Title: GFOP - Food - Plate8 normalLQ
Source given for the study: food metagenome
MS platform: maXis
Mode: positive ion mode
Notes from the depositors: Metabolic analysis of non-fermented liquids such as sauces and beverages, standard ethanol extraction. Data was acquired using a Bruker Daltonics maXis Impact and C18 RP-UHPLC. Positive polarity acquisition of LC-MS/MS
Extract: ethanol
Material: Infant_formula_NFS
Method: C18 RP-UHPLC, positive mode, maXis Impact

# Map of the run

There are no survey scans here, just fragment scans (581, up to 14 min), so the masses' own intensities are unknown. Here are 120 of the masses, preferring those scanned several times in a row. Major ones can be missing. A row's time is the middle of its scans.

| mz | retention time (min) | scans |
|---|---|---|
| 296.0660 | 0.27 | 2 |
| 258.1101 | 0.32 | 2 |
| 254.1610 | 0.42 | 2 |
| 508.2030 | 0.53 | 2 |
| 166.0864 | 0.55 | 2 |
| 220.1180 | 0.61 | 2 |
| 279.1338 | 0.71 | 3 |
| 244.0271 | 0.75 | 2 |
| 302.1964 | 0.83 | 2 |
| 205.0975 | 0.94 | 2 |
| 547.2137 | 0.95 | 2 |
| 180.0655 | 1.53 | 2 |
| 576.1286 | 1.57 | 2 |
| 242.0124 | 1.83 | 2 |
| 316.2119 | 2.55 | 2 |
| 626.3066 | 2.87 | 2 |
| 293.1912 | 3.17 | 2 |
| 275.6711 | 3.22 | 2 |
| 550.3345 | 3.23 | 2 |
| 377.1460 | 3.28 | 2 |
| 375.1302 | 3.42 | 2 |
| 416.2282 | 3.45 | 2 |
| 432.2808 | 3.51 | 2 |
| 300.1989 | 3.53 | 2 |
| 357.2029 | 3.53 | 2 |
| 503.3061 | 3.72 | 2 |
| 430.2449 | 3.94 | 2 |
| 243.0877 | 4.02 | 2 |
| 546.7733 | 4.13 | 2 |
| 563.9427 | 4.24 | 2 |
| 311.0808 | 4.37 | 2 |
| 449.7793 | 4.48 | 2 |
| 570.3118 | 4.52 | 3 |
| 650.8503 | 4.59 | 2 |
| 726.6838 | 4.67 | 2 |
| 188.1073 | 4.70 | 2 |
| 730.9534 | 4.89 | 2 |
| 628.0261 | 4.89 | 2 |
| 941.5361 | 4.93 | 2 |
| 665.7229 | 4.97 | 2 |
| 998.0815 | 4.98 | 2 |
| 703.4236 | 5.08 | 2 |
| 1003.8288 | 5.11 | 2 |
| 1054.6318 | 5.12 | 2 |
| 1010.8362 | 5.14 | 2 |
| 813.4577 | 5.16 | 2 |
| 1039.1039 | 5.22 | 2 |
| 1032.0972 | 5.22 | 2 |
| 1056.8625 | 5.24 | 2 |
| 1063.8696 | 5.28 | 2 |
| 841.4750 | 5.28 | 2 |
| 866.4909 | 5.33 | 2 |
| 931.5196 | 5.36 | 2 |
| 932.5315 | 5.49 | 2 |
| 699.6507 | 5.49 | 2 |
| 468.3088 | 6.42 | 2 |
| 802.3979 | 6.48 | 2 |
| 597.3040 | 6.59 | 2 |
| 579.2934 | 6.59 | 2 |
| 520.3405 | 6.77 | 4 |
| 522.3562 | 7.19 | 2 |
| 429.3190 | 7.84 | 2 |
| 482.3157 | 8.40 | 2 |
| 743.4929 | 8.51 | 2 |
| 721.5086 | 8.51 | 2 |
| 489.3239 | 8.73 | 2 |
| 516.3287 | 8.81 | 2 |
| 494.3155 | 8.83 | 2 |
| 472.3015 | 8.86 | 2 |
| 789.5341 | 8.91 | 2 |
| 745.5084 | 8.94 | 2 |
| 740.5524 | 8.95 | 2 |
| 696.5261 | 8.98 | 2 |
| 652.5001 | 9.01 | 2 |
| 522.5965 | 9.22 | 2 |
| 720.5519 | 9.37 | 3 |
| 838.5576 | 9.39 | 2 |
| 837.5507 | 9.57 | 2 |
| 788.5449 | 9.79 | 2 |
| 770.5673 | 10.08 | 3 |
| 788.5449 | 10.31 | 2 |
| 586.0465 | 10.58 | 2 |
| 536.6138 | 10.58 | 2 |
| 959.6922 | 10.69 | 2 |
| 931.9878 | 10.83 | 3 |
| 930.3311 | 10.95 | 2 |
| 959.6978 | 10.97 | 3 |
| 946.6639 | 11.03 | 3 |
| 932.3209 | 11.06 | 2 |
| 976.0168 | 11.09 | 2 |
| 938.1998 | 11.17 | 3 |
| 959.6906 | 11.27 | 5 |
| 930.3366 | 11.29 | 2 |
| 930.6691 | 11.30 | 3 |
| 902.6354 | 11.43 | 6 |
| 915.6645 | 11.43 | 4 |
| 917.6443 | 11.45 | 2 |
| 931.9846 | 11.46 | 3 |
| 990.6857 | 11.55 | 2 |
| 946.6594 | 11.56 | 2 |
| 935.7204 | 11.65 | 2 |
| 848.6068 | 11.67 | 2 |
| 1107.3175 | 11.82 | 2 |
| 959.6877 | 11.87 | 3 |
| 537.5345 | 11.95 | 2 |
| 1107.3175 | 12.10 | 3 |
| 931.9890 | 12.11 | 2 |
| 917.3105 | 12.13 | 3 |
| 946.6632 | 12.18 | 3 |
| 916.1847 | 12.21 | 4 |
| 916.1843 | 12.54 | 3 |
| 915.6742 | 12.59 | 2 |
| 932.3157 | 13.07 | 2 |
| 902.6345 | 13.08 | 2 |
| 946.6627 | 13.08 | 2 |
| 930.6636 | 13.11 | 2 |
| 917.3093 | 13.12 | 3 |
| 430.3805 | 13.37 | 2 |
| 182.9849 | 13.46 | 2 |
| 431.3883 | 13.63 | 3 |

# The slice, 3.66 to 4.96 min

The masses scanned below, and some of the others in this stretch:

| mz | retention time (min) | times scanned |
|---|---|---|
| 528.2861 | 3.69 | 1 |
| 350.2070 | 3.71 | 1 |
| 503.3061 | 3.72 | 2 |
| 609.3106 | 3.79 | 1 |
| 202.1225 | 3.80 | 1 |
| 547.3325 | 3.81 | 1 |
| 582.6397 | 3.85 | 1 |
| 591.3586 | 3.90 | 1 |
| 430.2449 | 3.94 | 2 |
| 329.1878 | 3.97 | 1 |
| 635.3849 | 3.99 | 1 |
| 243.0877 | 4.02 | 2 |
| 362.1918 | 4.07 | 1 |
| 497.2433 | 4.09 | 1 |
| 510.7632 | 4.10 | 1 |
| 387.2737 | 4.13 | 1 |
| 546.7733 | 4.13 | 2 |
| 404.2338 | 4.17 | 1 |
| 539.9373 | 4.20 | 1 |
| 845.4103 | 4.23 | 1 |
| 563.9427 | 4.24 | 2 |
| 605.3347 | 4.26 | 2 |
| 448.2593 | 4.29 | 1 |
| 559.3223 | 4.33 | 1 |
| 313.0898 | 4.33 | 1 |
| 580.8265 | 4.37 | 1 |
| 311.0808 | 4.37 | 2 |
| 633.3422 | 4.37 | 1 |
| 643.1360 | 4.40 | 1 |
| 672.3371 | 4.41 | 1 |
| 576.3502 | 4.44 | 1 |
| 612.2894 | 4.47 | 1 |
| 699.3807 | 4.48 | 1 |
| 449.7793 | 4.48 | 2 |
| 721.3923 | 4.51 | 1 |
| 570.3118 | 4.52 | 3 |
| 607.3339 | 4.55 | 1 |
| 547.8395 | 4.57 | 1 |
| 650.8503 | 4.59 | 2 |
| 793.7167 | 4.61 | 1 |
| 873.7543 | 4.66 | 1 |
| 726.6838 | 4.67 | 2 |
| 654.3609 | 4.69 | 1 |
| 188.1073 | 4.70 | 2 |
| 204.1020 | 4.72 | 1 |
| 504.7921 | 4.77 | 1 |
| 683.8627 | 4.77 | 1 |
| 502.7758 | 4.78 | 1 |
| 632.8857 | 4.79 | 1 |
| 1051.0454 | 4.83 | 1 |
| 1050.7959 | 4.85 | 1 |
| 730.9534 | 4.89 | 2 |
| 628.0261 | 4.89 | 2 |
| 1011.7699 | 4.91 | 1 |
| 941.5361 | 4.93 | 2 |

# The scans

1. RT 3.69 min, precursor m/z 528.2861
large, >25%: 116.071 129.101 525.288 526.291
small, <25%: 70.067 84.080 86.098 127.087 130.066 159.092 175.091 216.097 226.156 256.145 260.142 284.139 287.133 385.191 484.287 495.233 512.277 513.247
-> Small ions: 159.092 C10H11N2+, 130.066 C9H8N+, 127.087 C6H11N2O+, 116.071 C5H10NO2+.

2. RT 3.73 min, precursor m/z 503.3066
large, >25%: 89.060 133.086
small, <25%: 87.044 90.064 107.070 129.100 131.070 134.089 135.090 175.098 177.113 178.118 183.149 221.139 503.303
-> Putatively undecaethylene glycol (C22H46O12, [M+H]+): OCCOCCOCCOCCOCCOCCOCCOCCOCCOCCOCCO. (Organic oxygen compounds / Organooxygen compounds)

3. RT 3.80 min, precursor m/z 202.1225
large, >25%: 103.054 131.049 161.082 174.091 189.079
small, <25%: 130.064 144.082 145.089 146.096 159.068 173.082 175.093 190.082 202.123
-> Mass differences fit C2H4 to 174.091. Ion formula probably C13H16NO+.
Possible structures for C13H15NO [M+H]+ (probability): 6-ethoxy-2,4-dimethylquinoline, CCOc1ccc2nc(C)cc(C)c2c1, p=0.15; something else, p=0.85

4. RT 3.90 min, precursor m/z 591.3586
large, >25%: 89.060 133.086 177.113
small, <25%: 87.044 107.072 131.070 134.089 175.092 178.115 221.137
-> [M+H]+ of HO-PEG13-OH (C26H54O14); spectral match. OCCOCCOCCOCCOCCOCCOCCOCCOCCOCCOCCOCCOCCO

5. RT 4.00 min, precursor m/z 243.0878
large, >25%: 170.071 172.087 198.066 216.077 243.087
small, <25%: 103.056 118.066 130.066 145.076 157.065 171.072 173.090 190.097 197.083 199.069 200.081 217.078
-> Neutral formula C12H10N4O2 ([M+H]+); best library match lumichrome, SMILES Cc1cc2nc3[nH]c(=O)[nH]c(=O)c3nc2cc1C. (Organoheterocyclic compounds / Pteridines and derivatives)

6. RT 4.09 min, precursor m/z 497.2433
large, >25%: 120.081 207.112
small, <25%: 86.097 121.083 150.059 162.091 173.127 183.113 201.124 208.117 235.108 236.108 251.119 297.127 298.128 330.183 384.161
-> Likely formula C23H36N4O6S ([M+H]+, ion C23H37N4O6S+). Likely class: Polypeptides.
Possible structures for C23H36N4O6S [M+H]+ (probability): CSCCC(NC(=O)C(Cc1ccccc1)NC(=O)C(CO)NC(=O)C(N)CC(C)C)C(=O)O (in silico), p=0.17; CCC(C)C(N)C(=O)NC(CO)C(=O)NC(Cc1ccccc1)C(=O)NC(CCSC)C(=O)O (in silico), p=0.06; something else, p=0.77

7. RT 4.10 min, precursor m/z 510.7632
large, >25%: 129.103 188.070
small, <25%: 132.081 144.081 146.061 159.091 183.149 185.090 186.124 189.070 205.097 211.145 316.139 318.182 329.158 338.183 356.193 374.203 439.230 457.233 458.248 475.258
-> Small ions: 144.081 C10H10N+, 132.081 C9H10N+, 129.103 C6H13N2O+.

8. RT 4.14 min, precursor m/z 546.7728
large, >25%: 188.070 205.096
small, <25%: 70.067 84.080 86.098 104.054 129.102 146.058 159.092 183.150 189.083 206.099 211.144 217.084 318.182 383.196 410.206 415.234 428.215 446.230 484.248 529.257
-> Small ions: 159.092 C10H11N2+, 84.080 C5H10N+.

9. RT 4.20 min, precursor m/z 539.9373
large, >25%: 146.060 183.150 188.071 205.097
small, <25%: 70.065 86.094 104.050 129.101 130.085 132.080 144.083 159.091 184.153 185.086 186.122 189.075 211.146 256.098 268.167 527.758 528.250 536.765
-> Small ions: 159.091 C10H11N2+, 104.050 C7H6N+, 70.065 C4H8N+.

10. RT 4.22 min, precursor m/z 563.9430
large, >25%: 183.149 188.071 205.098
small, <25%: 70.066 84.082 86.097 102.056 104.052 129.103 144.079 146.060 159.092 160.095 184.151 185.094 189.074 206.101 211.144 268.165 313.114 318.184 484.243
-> Small ions: 159.092 C10H11N2+, 129.103 C6H13N2O+.

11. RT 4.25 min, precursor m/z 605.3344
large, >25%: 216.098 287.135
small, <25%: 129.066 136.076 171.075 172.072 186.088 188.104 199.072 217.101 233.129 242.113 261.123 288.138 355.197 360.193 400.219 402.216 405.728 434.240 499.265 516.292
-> Small ions: 136.076 C8H10NO+, 129.066 C5H9N2O2+.

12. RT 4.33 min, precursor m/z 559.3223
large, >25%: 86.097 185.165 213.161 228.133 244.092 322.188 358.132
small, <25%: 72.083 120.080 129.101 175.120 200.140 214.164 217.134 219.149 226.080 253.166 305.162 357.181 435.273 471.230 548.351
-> Small ions: 120.080 C8H10N+, 86.097 C5H12N+.

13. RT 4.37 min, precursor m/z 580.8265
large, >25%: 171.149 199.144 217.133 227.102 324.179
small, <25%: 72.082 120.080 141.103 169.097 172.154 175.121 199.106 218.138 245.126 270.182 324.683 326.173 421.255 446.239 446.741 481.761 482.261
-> Small ions: 171.149 C9H19N2O+, 169.097 C8H13N2O2+.

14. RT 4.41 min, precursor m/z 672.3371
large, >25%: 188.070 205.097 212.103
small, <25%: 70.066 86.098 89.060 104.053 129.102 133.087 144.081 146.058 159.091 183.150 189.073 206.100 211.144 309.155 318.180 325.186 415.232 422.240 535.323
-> Small ions: 159.091 C10H11N2+, 133.087 C6H13O3+, 129.102 C6H13N2O+, 89.060 C4H9O2+, 70.066 C4H8N+.

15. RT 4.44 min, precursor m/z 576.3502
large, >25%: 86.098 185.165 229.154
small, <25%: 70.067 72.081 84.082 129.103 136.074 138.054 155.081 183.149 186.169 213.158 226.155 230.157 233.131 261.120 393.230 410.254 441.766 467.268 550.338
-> Ion formula probably C28H46N7O6+. This spectrum alone may not be enough to confirm it.

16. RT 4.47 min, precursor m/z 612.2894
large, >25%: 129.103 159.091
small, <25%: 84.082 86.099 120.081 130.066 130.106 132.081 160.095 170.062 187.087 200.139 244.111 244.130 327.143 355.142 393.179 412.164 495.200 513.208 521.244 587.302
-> Small ions: 159.091 C10H11N2+, 132.081 C9H10N+, 120.081 C8H10N+.

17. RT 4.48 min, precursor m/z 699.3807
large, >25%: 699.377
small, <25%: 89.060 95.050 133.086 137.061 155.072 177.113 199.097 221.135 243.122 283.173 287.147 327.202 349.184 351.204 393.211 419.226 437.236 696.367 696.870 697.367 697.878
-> Small ions: 89.060 C4H9O2+.

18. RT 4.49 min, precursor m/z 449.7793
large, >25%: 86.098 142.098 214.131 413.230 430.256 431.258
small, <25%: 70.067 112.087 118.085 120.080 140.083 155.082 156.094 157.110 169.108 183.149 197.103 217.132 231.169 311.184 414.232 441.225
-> Small ions: 169.108 C7H13N4O+, 142.098 C6H12N3O+, 120.080 C8H10N+.

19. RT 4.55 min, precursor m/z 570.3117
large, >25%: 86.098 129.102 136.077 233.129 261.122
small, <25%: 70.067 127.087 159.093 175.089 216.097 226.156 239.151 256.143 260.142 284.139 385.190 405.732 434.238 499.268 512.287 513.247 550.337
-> Small ions: 129.102 C6H13N2O+, 127.087 C6H11N2O+.

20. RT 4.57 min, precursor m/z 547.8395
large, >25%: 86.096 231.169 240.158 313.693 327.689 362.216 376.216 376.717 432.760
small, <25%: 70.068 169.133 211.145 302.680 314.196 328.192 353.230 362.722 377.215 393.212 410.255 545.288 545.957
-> Small ions: 86.096 C5H12N+.

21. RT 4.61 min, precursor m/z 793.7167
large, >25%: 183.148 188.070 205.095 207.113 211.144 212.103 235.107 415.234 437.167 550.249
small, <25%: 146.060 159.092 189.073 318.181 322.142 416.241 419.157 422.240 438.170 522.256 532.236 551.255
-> Small ions: 159.092 C10H11N2+.

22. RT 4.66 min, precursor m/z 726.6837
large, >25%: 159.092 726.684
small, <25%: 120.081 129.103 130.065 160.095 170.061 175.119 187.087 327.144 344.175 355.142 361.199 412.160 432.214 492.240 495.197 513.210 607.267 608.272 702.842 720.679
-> Small ions: 159.092 C10H11N2+, 130.065 C9H8N+, 129.103 C6H13N2O+, 120.081 C8H10N+.

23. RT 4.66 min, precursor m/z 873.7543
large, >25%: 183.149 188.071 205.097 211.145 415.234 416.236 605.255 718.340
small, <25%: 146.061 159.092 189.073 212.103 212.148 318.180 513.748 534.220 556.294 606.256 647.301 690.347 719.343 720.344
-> Small ions: 159.092 C10H11N2+.

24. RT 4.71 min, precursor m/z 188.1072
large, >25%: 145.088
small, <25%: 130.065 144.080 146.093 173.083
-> Likely formula C12H13NO ([M+H]+, ion C12H14NO+).

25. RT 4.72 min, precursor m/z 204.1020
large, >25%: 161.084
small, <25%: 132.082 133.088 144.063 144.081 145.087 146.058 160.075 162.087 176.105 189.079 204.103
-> Likely formula C12H13NO2 ([M+H]+, ion C12H14NO2+).

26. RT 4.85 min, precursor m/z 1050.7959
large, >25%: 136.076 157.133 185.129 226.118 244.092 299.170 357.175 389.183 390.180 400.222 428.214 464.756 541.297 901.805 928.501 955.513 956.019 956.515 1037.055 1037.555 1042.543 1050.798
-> Small ions: 136.076 C8H10NO+.

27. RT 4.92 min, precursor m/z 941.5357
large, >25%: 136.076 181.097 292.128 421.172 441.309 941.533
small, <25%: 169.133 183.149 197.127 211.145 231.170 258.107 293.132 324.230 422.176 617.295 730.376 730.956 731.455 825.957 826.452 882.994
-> Small ions: 169.133 C9H17N2O+, 136.076 C8H10NO+.

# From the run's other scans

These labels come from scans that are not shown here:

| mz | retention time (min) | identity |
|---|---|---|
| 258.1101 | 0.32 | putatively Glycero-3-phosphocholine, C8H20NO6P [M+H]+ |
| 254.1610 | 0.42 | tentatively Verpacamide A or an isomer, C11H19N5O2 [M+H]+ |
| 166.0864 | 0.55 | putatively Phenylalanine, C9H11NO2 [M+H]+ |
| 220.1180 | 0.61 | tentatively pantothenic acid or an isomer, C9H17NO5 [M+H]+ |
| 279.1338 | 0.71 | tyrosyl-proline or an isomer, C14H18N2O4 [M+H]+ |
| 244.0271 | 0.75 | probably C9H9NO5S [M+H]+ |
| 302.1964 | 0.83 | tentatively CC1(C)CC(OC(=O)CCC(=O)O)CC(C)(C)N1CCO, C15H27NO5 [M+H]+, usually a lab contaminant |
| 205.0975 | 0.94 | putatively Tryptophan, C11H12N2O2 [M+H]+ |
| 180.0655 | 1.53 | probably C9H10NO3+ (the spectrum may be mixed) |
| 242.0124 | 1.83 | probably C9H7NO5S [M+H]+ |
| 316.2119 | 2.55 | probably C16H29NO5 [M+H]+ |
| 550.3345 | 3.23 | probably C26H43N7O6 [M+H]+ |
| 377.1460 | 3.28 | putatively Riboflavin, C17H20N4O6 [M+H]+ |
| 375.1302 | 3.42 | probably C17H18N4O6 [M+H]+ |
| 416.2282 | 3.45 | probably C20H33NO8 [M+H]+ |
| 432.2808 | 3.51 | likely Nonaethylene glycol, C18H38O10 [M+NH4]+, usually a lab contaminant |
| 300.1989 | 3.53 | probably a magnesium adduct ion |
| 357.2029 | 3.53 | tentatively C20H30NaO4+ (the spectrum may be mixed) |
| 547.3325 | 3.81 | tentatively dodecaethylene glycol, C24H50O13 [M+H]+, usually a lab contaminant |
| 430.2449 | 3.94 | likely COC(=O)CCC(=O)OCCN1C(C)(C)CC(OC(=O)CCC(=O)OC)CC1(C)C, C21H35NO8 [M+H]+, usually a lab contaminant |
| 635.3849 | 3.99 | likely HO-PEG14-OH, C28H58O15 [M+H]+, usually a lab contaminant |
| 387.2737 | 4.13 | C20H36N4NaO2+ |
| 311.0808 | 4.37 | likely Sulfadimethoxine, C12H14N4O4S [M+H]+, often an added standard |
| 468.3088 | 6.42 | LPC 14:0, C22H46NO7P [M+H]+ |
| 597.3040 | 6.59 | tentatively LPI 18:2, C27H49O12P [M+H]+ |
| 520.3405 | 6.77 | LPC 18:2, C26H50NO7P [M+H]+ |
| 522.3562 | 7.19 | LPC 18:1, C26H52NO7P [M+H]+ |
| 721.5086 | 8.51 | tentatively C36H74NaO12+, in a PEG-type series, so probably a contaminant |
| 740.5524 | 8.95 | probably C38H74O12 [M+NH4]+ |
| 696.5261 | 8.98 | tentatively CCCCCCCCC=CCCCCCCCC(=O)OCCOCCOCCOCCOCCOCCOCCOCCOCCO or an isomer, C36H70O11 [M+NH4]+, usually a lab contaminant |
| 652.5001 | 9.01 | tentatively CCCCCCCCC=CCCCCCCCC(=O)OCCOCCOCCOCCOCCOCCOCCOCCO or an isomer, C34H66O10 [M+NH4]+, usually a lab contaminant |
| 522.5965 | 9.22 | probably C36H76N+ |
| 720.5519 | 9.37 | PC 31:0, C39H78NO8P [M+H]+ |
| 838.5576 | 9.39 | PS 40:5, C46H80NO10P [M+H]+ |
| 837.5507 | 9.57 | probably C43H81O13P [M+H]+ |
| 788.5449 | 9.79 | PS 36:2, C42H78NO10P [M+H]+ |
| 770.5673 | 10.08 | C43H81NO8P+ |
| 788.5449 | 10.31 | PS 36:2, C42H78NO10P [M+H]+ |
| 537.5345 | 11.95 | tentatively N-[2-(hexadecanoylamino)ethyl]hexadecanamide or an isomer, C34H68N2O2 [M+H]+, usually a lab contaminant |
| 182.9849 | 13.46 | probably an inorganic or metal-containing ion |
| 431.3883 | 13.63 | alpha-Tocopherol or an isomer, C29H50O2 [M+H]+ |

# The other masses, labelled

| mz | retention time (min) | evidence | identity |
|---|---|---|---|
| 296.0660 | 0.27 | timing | probably [M+K]+ of the molecule that gives 258.1101 (putatively Glycero-3-phosphocholine) |
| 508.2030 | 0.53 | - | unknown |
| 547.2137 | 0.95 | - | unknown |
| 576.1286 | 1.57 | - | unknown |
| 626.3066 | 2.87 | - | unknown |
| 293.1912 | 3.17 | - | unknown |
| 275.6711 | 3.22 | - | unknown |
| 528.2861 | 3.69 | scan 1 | unknown |
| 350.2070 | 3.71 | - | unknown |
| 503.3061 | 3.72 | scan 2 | putatively undecaethylene glycol, C22H46O12 [M+H]+, usually a lab contaminant |
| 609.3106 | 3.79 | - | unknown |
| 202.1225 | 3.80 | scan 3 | tentatively C13H16NO+ |
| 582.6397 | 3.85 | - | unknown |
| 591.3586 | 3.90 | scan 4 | putatively HO-PEG13-OH, C26H54O14 [M+H]+, usually a lab contaminant |
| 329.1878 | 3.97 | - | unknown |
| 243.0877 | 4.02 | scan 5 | putatively lumichrome, C12H10N4O2 [M+H]+ |
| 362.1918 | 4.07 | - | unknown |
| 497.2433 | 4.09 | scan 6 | probably C23H36N4O6S [M+H]+ |
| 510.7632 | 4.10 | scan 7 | unknown |
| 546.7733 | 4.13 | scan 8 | unknown |
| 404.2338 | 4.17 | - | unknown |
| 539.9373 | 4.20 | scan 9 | unknown |
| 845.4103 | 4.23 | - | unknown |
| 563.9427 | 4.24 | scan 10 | unknown |
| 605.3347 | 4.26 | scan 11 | unknown |
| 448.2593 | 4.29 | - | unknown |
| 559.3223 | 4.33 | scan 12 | unknown |
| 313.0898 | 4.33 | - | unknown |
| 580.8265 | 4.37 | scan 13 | unknown |
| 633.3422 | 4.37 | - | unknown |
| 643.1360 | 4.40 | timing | probably [2M+Na]+ of the molecule that gives 311.0808 (likely Sulfadimethoxine), often an added standard |
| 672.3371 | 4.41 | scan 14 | unknown |
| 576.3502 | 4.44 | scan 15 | tentatively C28H46N7O6+ |
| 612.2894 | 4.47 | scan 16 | unknown |
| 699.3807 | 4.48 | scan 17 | unknown |
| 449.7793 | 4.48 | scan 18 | unknown |
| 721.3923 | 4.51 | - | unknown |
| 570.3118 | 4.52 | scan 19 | unknown |
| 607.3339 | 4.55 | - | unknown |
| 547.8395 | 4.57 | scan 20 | unknown |
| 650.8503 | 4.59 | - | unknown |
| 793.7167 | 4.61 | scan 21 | unknown |
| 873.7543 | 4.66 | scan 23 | unknown |
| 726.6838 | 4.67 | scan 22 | unknown |
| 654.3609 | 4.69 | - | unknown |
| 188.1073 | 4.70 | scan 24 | probably C12H13NO [M+H]+ |
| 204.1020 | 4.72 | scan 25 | probably C12H13NO2 [M+H]+ |
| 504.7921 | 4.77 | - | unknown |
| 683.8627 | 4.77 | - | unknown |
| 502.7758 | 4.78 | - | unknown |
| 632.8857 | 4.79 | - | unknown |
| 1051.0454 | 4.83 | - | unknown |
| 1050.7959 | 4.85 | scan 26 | unknown |
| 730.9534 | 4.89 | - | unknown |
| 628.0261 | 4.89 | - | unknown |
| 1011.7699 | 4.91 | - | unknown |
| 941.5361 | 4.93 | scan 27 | unknown |
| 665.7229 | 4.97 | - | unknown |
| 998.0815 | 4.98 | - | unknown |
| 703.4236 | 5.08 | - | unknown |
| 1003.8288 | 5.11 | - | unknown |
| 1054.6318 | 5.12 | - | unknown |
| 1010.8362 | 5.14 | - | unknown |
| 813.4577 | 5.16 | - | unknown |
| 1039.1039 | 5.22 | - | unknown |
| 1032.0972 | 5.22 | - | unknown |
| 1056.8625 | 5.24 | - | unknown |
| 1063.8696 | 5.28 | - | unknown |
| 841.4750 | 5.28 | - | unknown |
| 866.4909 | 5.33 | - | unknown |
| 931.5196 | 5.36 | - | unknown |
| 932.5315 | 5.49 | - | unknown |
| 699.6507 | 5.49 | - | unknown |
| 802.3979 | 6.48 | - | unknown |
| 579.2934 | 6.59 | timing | probably [M+H-H2O]+ of the molecule that gives 597.3040 (tentatively LPI 18:2) |
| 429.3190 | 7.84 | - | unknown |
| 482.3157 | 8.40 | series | probably an ethoxylated polymer, in a series with steps of C2H4O |
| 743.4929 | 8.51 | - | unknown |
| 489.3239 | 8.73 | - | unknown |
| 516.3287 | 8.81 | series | probably an ethoxylated polymer, in a series with steps of C2H4O |
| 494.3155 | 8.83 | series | probably an ethoxylated polymer, in a series with steps of C2H4O |
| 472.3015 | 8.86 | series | probably an ethoxylated polymer, in a series with steps of C2H4O |
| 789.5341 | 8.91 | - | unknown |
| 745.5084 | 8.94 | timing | probably [M+Na]+ of the molecule that gives 740.5524 (C38H74O12) |
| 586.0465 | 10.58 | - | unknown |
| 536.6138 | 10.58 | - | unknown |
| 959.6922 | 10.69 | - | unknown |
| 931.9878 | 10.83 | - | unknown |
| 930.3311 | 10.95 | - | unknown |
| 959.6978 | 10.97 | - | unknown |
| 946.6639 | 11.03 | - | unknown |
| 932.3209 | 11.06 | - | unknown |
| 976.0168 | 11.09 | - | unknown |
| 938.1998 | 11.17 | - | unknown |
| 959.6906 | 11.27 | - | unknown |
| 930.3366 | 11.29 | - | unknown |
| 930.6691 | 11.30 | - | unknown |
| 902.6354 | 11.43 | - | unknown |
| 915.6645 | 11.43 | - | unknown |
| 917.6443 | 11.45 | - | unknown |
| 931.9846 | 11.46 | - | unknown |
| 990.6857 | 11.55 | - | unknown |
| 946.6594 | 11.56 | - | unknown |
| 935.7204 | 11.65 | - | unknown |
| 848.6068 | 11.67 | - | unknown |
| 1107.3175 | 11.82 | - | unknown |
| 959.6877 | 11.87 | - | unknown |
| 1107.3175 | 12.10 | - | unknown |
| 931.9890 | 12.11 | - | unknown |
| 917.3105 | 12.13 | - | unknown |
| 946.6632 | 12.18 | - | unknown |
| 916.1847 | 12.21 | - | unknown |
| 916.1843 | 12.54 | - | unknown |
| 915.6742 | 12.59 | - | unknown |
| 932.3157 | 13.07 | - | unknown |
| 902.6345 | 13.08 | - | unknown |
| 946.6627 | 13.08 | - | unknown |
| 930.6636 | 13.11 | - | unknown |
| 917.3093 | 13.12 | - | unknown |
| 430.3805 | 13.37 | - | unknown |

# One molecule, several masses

- At 0.32 min, 2 masses probably come from one molecule, putatively Glycero-3-phosphocholine (C8H20NO6P): 258.1101 [M+H]+ and 296.0660 [M+K]+.
- At 4.37 min, 2 masses probably come from one molecule, likely Sulfadimethoxine (C12H14N4O4S), often an added standard: 311.0808 [M+H]+ and 643.1360 [2M+Na]+.
- At 6.59 min, 2 masses probably come from one molecule, tentatively LPI 18:2 (C27H49O12P): 597.3040 [M+H]+ and 579.2934 [M+H-H2O]+.
- At 8.95 min, 2 masses probably come from one molecule, C38H74O12: 740.5524 [M+NH4]+ and 745.5084 [M+Na]+.